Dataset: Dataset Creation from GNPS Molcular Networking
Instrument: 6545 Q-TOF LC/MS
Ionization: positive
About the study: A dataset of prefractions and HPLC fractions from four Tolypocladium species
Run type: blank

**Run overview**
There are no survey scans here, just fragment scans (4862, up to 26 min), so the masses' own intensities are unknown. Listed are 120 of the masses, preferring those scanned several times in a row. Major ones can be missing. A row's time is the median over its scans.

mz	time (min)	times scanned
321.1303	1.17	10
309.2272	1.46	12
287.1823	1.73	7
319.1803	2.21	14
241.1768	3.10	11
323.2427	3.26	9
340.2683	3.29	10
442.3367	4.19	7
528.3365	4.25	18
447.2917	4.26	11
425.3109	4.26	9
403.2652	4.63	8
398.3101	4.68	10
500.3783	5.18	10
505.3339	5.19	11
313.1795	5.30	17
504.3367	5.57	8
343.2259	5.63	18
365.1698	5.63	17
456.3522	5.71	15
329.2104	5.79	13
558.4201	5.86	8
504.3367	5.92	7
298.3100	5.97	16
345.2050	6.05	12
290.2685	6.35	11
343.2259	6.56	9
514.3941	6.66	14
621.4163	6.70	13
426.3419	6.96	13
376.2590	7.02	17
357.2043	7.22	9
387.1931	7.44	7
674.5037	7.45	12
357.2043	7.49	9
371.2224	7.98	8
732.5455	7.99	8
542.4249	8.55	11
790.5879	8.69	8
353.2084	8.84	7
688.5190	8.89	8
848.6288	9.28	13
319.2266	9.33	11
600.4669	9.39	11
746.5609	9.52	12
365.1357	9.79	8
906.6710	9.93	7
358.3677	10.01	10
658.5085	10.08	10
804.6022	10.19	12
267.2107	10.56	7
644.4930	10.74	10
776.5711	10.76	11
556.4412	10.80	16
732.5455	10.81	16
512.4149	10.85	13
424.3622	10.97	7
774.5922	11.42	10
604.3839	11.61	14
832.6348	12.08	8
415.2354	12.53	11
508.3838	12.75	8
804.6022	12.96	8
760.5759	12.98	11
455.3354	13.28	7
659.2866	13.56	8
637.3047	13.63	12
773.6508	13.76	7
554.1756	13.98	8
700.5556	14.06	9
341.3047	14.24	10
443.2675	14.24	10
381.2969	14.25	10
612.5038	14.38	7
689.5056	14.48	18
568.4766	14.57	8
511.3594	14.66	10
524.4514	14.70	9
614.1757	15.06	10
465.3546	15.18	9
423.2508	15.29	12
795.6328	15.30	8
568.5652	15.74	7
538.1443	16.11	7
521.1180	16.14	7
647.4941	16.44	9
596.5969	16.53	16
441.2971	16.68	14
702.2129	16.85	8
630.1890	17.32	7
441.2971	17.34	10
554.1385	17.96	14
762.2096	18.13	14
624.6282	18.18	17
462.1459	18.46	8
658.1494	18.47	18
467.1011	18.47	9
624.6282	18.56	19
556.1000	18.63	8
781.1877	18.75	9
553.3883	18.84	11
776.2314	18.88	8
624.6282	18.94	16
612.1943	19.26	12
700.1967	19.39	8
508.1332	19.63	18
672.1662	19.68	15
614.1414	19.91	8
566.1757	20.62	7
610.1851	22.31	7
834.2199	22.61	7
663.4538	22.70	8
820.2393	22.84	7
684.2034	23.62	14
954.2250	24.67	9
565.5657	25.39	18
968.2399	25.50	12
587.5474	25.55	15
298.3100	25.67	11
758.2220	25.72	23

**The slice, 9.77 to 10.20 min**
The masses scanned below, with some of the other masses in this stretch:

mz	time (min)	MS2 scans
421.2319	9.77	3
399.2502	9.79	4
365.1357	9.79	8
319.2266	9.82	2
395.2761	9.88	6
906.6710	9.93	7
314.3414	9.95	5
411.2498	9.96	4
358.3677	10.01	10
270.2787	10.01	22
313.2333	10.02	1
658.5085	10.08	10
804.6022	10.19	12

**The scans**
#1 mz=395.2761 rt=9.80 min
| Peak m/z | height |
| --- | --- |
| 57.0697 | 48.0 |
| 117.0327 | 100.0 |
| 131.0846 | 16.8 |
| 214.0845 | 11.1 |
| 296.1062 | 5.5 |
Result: Low-mass fragments fit 131.0846 C10H11+, 57.0697 C4H9+.

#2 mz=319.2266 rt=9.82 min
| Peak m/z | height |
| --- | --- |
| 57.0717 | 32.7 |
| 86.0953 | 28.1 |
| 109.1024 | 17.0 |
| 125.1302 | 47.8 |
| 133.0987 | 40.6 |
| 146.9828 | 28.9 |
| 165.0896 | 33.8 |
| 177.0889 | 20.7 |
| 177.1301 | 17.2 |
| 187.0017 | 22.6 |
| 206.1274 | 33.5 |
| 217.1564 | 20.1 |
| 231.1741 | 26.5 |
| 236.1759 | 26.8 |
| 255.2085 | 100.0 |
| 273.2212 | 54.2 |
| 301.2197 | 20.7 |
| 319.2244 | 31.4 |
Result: Precursor loses CH2O2 to 273.2212. Low-mass fragments fit 86.0953 C5H12N+.

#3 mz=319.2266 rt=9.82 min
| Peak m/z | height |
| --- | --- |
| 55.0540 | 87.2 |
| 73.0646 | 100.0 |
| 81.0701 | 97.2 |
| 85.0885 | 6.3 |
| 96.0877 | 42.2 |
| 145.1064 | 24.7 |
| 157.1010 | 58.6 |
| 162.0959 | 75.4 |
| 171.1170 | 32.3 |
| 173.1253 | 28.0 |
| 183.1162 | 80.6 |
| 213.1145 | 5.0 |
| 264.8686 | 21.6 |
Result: Composition C20H31O3+; not identified further. Estimated probability 0.94.
Structure candidates for C20H30O3 [M+H]+, most likely first: 8% C=CC1(C)C=C2C(O)CC3C(C)(CO)CC(=O)CC3(C)C2CC1; 5% COC1CC2(C)C(=O)CCC2C2CCC3C4OC4CCC3(C)C12; 4% COC1CC2CC(O)C=CC2(C)C2=CCC3(C)C(O)CCC3C21; 83% none of these
Fragment ions: 55.0540 C4H7+; 73.0646 C4H9O+; 81.0701 C6H9+; 157.1010 C12H13+ loss of C8H18O3; 171.1170 C13H15+ loss of C7H16O3

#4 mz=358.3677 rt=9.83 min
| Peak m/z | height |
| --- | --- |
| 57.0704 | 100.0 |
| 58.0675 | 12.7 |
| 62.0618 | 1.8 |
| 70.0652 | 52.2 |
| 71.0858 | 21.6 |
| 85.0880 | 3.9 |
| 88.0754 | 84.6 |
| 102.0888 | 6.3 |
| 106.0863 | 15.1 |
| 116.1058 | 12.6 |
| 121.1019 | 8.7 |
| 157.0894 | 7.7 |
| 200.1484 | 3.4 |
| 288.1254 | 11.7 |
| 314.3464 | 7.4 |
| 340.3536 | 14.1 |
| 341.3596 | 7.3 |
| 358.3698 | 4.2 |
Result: Composition C22H48NO2+; not identified further. Estimated probability 1.00.
Fragment ions: 57.0704 C4H9+; 71.0858 C5H11+; 121.1019 C9H13+; 358.3698 C22H48NO2+ (precursor)

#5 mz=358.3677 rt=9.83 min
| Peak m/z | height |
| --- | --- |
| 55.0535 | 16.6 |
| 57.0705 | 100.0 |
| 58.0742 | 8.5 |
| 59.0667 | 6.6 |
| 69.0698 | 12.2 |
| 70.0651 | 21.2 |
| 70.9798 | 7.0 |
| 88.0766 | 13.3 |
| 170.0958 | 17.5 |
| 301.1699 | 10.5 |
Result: Ion C22H48NO2+, likely [M+H]+ of C22H47NO2; structure open. Estimated probability 0.85.
Structure candidates for C22H47NO2 [M+H]+, most likely first: 18% Stearyldiethanolamine, CCCCCCCCCCCCCCCCCCN(CCO)CCO; 3% CC(CCOCCNCCOCCC(C)CC(C)(C)C)CC(C)(C)C; 79% none of these
Fragment ions: 55.0535 C4H7+; 57.0705 C4H9+; 69.0698 C5H9+; 70.0651 C4H8N+; 88.0766 C4H10NO+

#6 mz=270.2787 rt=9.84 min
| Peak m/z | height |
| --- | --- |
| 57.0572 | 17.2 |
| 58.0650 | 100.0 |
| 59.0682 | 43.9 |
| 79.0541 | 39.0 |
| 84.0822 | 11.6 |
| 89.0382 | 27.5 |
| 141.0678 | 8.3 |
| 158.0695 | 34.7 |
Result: Tentative composition C17H36NO+. Estimated probability 0.59.
Fragment ions: 58.0650 C3H8N+; 79.0541 C6H7+

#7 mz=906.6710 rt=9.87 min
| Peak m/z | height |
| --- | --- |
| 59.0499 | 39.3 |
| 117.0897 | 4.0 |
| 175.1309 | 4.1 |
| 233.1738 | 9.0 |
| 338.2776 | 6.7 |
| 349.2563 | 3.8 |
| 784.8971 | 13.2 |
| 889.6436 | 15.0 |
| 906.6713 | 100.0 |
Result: Tentative composition C45H96NO16+. Estimated probability 0.65.
Structure candidates for C45H92O16 [M+NH4]+, most likely first: 16% CC(O)COC(C)COC(C)COC(C)COC(C)COC(C)COC(C)COC(C)COC(C)COC(C)COC(C)COC(C)COC(C)COC(C)COC(C)CO; 84% none of these
Fragment ions: 59.0499 C3H7O+; 233.1738 C12H25O4+; 349.2563 C18H37O6+; 889.6436 C45H93O16+ loss of NH3; 906.6713 C45H96NO16+ (precursor)

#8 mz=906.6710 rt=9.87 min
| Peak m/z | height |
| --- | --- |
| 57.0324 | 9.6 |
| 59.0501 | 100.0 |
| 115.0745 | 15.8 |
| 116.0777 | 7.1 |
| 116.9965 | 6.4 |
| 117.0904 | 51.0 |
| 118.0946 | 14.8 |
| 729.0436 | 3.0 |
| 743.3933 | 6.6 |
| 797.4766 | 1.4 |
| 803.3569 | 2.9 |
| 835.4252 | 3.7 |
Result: Likely CC(O)COC(C)COC(C)COC(C)COC(C)COC(C)COC(C)COC(C)COC(C)COC(C)COC(C)COC(C)COC(C)COC(C)COC(C)CO (C45H92O16, [M+NH4]+). Estimated probability 0.76. Class: Organooxygen compounds.
Structure candidates for C45H92O16 [M+NH4]+, most likely first: 76% CC(O)COC(C)COC(C)COC(C)COC(C)COC(C)COC(C)COC(C)COC(C)COC(C)COC(C)COC(C)COC(C)COC(C)COC(C)CO; 24% none of these
Fragment ions: 57.0324 C3H5O+; 59.0501 C3H7O+; 115.0745 C6H11O2+; 117.0904 C6H13O2+

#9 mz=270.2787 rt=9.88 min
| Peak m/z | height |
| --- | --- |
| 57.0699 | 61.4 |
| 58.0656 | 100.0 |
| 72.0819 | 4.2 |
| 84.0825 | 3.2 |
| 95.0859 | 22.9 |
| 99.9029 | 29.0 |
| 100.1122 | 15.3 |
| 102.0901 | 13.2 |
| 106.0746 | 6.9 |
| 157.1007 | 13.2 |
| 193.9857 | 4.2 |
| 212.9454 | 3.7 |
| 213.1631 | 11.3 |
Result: Composition C17H36NO+; not identified further. Estimated probability 0.97.
Fragment ions: 57.0699 C4H9+; 58.0656 C3H8N+; 95.0859 C7H11+; 100.1122 C6H14N+ loss of C11H22O

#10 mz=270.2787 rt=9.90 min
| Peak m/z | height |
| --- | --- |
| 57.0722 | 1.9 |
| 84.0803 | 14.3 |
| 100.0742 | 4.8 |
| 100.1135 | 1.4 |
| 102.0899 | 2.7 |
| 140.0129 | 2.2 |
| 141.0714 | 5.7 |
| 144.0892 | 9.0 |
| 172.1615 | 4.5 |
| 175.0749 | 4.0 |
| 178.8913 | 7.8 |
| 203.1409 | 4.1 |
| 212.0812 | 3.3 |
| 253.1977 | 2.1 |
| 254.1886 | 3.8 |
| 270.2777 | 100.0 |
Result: Tentative composition C17H36NO+.

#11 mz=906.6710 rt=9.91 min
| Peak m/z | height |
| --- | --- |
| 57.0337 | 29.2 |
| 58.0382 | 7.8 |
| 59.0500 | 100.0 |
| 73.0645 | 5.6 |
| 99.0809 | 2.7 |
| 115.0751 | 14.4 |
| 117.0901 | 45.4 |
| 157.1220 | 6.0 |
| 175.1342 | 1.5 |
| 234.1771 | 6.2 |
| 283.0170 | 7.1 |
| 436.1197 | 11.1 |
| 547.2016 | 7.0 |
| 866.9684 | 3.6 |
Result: Likely CC(O)COC(C)COC(C)COC(C)COC(C)COC(C)COC(C)COC(C)COC(C)COC(C)COC(C)COC(C)COC(C)COC(C)COC(C)CO (C45H92O16, [M+NH4]+). Estimated probability 0.76. Class: Organooxygen compounds.
Structure candidates for C45H92O16 [M+NH4]+, most likely first: 76% CC(O)COC(C)COC(C)COC(C)COC(C)COC(C)COC(C)COC(C)COC(C)COC(C)COC(C)COC(C)COC(C)COC(C)COC(C)CO; 24% none of these
Fragment ions: 57.0337 C3H5O+; 59.0500 C3H7O+; 73.0645 C4H9O+; 115.0751 C6H11O2+; 117.0901 C6H13O2+; 157.1220 C9H17O2+

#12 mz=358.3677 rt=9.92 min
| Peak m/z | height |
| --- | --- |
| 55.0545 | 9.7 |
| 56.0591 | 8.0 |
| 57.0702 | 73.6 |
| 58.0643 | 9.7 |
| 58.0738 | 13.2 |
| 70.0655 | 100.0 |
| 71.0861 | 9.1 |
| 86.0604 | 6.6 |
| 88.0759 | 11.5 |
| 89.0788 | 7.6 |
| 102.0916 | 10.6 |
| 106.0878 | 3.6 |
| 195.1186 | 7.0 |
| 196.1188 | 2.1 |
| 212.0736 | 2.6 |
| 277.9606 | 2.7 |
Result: Composition C22H48NO2+; not identified further. A better scan would help confirm this. Estimated probability 0.97.
Fragment ions: 55.0545 C4H7+; 57.0702 C4H9+; 71.0861 C5H11+

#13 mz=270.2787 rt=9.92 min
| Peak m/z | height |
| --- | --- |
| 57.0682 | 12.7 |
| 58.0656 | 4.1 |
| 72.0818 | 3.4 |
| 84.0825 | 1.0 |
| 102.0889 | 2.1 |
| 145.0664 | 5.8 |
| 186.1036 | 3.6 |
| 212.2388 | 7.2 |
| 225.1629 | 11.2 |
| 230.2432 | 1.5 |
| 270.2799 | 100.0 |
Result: Tentative composition C17H36NO+. A better scan would help confirm this.

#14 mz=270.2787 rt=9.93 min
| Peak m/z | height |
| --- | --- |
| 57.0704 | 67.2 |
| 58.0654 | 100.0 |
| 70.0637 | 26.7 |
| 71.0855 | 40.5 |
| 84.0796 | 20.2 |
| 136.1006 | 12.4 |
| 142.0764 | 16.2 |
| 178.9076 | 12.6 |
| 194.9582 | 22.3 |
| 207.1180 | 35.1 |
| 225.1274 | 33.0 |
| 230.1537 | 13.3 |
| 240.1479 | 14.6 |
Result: Composition C17H36NO+; not identified further. Estimated probability 0.91.
Fragment ions: 57.0704 C4H9+; 58.0654 C3H8N+; 71.0855 C5H11+ loss of C12H25NO

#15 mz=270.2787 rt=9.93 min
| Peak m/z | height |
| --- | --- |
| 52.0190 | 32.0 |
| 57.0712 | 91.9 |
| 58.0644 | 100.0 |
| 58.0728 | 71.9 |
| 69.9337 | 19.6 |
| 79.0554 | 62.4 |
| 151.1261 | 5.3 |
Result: Tentative composition C17H36NO+.

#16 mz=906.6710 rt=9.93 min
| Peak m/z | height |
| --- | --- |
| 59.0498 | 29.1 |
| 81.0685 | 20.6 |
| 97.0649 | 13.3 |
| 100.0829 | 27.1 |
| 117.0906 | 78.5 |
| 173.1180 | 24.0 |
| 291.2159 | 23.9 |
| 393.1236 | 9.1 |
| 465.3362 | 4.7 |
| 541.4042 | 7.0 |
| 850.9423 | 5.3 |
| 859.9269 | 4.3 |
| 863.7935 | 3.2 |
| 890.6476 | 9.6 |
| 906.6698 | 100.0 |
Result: Likely CC(O)COC(C)COC(C)COC(C)COC(C)COC(C)COC(C)COC(C)COC(C)COC(C)COC(C)COC(C)COC(C)COC(C)COC(C)CO (C45H92O16, [M+NH4]+). Estimated probability 0.73. Class: Organooxygen compounds. A better scan would help confirm this.
Structure candidates for C45H92O16 [M+NH4]+, most likely first: 73% CC(O)COC(C)COC(C)COC(C)COC(C)COC(C)COC(C)COC(C)COC(C)COC(C)COC(C)COC(C)COC(C)COC(C)COC(C)CO; 27% none of these
Fragment ions: 59.0498 C3H7O+; 97.0649 C6H9O+; 117.0906 C6H13O2+; 173.1180 C9H17O3+; 291.2159 C15H31O5+; 393.1236 C12H25O14+; 465.3362 C31H45O3+; 906.6698 C45H96NO16+ (precursor)

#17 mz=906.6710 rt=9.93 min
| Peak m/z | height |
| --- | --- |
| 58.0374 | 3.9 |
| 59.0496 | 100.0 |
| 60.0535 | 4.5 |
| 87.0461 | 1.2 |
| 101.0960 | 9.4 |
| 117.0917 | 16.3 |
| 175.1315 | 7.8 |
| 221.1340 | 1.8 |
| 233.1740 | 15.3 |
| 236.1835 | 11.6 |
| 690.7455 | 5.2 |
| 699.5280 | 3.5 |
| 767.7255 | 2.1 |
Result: Likely CC(O)COC(C)COC(C)COC(C)COC(C)COC(C)COC(C)COC(C)COC(C)COC(C)COC(C)COC(C)COC(C)COC(C)COC(C)CO (C45H92O16, [M+NH4]+). Estimated probability 0.75. Class: Organooxygen compounds.
Structure candidates for C45H92O16 [M+NH4]+, most likely first: 75% CC(O)COC(C)COC(C)COC(C)COC(C)COC(C)COC(C)COC(C)COC(C)COC(C)COC(C)COC(C)COC(C)COC(C)COC(C)CO; 25% none of these
Fragment ions: 59.0496 C3H7O+; 101.0960 C6H13O+; 117.0917 C6H13O2+; 175.1315 C9H19O3+; 233.1740 C12H25O4+

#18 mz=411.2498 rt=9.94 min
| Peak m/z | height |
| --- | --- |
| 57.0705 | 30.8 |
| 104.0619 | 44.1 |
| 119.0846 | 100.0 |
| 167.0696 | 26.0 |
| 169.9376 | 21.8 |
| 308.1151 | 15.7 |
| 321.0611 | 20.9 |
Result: Low-mass fragments fit 119.0846 C9H11+, 57.0705 C4H9+. Tentative formulas, best first: C19H40O7P+ 0.23; C26H35O4+ 0.13.

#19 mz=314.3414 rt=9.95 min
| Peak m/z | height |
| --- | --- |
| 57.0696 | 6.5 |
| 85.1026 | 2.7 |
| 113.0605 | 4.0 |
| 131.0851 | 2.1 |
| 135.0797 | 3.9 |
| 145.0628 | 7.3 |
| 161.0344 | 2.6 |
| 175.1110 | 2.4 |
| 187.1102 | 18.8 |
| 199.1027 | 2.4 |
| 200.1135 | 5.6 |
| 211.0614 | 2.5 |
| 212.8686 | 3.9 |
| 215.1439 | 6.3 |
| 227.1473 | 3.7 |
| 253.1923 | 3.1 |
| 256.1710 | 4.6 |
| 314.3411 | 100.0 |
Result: Composition C20H44NO+; not identified further. A better scan would help confirm this.

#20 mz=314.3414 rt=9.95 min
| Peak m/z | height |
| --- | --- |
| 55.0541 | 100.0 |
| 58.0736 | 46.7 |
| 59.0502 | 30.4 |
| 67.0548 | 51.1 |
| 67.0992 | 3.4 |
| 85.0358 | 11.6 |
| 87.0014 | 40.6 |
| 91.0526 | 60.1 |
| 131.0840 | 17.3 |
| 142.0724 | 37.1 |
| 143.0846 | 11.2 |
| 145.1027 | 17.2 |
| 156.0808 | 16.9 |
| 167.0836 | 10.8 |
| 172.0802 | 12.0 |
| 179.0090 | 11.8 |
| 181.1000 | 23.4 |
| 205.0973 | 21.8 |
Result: Composition C20H44NO+; not identified further. A better scan would help confirm this. Some main peaks are unassigned, so the spectrum may be mixed.

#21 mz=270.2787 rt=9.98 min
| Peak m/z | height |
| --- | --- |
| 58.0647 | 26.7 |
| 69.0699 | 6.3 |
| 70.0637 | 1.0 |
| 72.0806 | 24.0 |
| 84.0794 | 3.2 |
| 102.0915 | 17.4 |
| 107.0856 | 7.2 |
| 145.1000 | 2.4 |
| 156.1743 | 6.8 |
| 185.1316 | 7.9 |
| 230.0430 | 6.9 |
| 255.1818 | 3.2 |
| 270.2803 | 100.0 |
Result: Composition C17H36NO+; not identified further. Estimated probability 0.98.
Fragment ions: 58.0647 C3H8N+; 69.0699 C5H9+; 72.0806 C4H10N+ loss of C13H26O; 102.0915 C5H12NO+ loss of C12H24; 107.0856 C8H11+; 156.1743 C10H22N+ loss of C7H14O; 270.2803 C17H36NO+ (precursor)

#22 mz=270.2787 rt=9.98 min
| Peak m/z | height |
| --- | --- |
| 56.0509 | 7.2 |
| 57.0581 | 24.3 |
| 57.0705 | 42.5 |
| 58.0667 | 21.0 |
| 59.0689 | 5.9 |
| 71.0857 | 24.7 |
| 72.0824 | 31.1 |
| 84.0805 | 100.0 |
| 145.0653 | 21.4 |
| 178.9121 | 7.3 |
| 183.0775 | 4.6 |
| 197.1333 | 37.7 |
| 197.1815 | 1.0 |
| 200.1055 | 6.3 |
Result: Composition C17H36NO+; not identified further. Estimated probability 1.00.
Fragment ions: 57.0705 C4H9+; 71.0857 C5H11+ loss of C12H25NO; 84.0805 C5H10N+ loss of C12H26O

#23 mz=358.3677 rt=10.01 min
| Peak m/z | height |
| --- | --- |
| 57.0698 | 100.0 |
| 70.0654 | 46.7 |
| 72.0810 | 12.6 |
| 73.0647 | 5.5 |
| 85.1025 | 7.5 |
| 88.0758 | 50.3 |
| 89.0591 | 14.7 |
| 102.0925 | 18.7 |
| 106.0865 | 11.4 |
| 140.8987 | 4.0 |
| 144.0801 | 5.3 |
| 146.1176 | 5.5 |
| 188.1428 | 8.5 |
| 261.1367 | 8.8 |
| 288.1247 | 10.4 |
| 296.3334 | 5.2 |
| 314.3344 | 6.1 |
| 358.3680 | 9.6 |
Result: Composition C22H48NO2+; not identified further. Estimated probability 1.00.
Fragment ions: 57.0698 C4H9+; 73.0647 C4H9O+; 358.3680 C22H48NO2+ (precursor)

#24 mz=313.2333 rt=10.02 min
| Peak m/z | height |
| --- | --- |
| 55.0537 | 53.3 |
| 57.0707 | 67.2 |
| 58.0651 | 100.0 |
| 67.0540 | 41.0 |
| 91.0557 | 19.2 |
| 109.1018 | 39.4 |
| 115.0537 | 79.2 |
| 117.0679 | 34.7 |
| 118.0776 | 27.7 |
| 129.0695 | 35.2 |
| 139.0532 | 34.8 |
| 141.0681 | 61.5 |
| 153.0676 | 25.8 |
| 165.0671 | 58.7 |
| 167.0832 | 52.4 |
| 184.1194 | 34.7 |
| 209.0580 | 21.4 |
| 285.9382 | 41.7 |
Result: Low-mass fragments fit 109.1018 C8H13+, 67.0540 C5H7+, 58.0651 C3H8N+, 57.0707 C4H9+, 55.0537 C4H7+.

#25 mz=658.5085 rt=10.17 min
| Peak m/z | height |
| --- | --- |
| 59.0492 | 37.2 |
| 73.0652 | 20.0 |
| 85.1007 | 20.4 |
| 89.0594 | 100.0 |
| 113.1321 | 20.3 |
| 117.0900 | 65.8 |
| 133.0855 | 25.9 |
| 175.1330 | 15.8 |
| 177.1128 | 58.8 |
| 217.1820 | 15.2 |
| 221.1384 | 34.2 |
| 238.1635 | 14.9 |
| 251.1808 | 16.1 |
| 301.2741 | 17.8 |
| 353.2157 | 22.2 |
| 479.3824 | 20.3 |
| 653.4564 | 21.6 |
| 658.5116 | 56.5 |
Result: Composition C33H72NO11+; not identified further. Estimated probability 0.98. Class: Organooxygen compounds.
Fragment ions: 59.0492 C3H7O+; 73.0652 C4H9O+; 85.1007 C6H13+; 89.0594 C4H9O2+; 113.1321 C8H17+; 117.0900 C6H13O2+; 133.0855 C6H13O3+; 175.1330 C9H19O3+; 177.1128 C8H17O4+; 217.1820 C15H23N+•; 221.1384 C10H21O5+; 238.1635 C10H24NO5+; 301.2741 C18H37O3+; 353.2157 C16H33O8+; 658.5116 C33H72NO11+ (precursor)

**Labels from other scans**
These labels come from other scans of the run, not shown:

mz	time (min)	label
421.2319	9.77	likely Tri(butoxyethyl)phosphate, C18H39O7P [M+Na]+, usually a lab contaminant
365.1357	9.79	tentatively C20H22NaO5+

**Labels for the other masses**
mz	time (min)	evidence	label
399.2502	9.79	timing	probably [M+H]+ of the molecule that gives 421.2319 (likely Tri(butoxyethyl)phosphate), usually a lab contaminant
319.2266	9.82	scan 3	C20H31O3+
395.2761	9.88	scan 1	unknown
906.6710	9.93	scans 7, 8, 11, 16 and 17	likely CC(O)COC(C)COC(C)COC(C)COC(C)COC(C)COC(C)COC(C)COC(C)COC(C)COC(C)COC(C)COC(C)COC(C)COC(C)CO, C45H92O16 [M+NH4]+, usually a lab contaminant
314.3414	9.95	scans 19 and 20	probably C20H44NO+
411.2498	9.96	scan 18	unknown
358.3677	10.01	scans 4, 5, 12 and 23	probably C22H47NO2 [M+H]+
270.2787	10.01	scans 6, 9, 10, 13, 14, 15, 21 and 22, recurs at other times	tentatively C17H36NO+ (perhaps background, or a peak's tail)
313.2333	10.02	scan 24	unknown
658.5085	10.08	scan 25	C33H72NO11+
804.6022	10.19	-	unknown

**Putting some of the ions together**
- At 9.77 min, 2 masses probably come from one molecule, likely Tri(butoxyethyl)phosphate (C18H39O7P), usually a lab contaminant: 421.2319 [M+Na]+ and 399.2502 [M+H]+.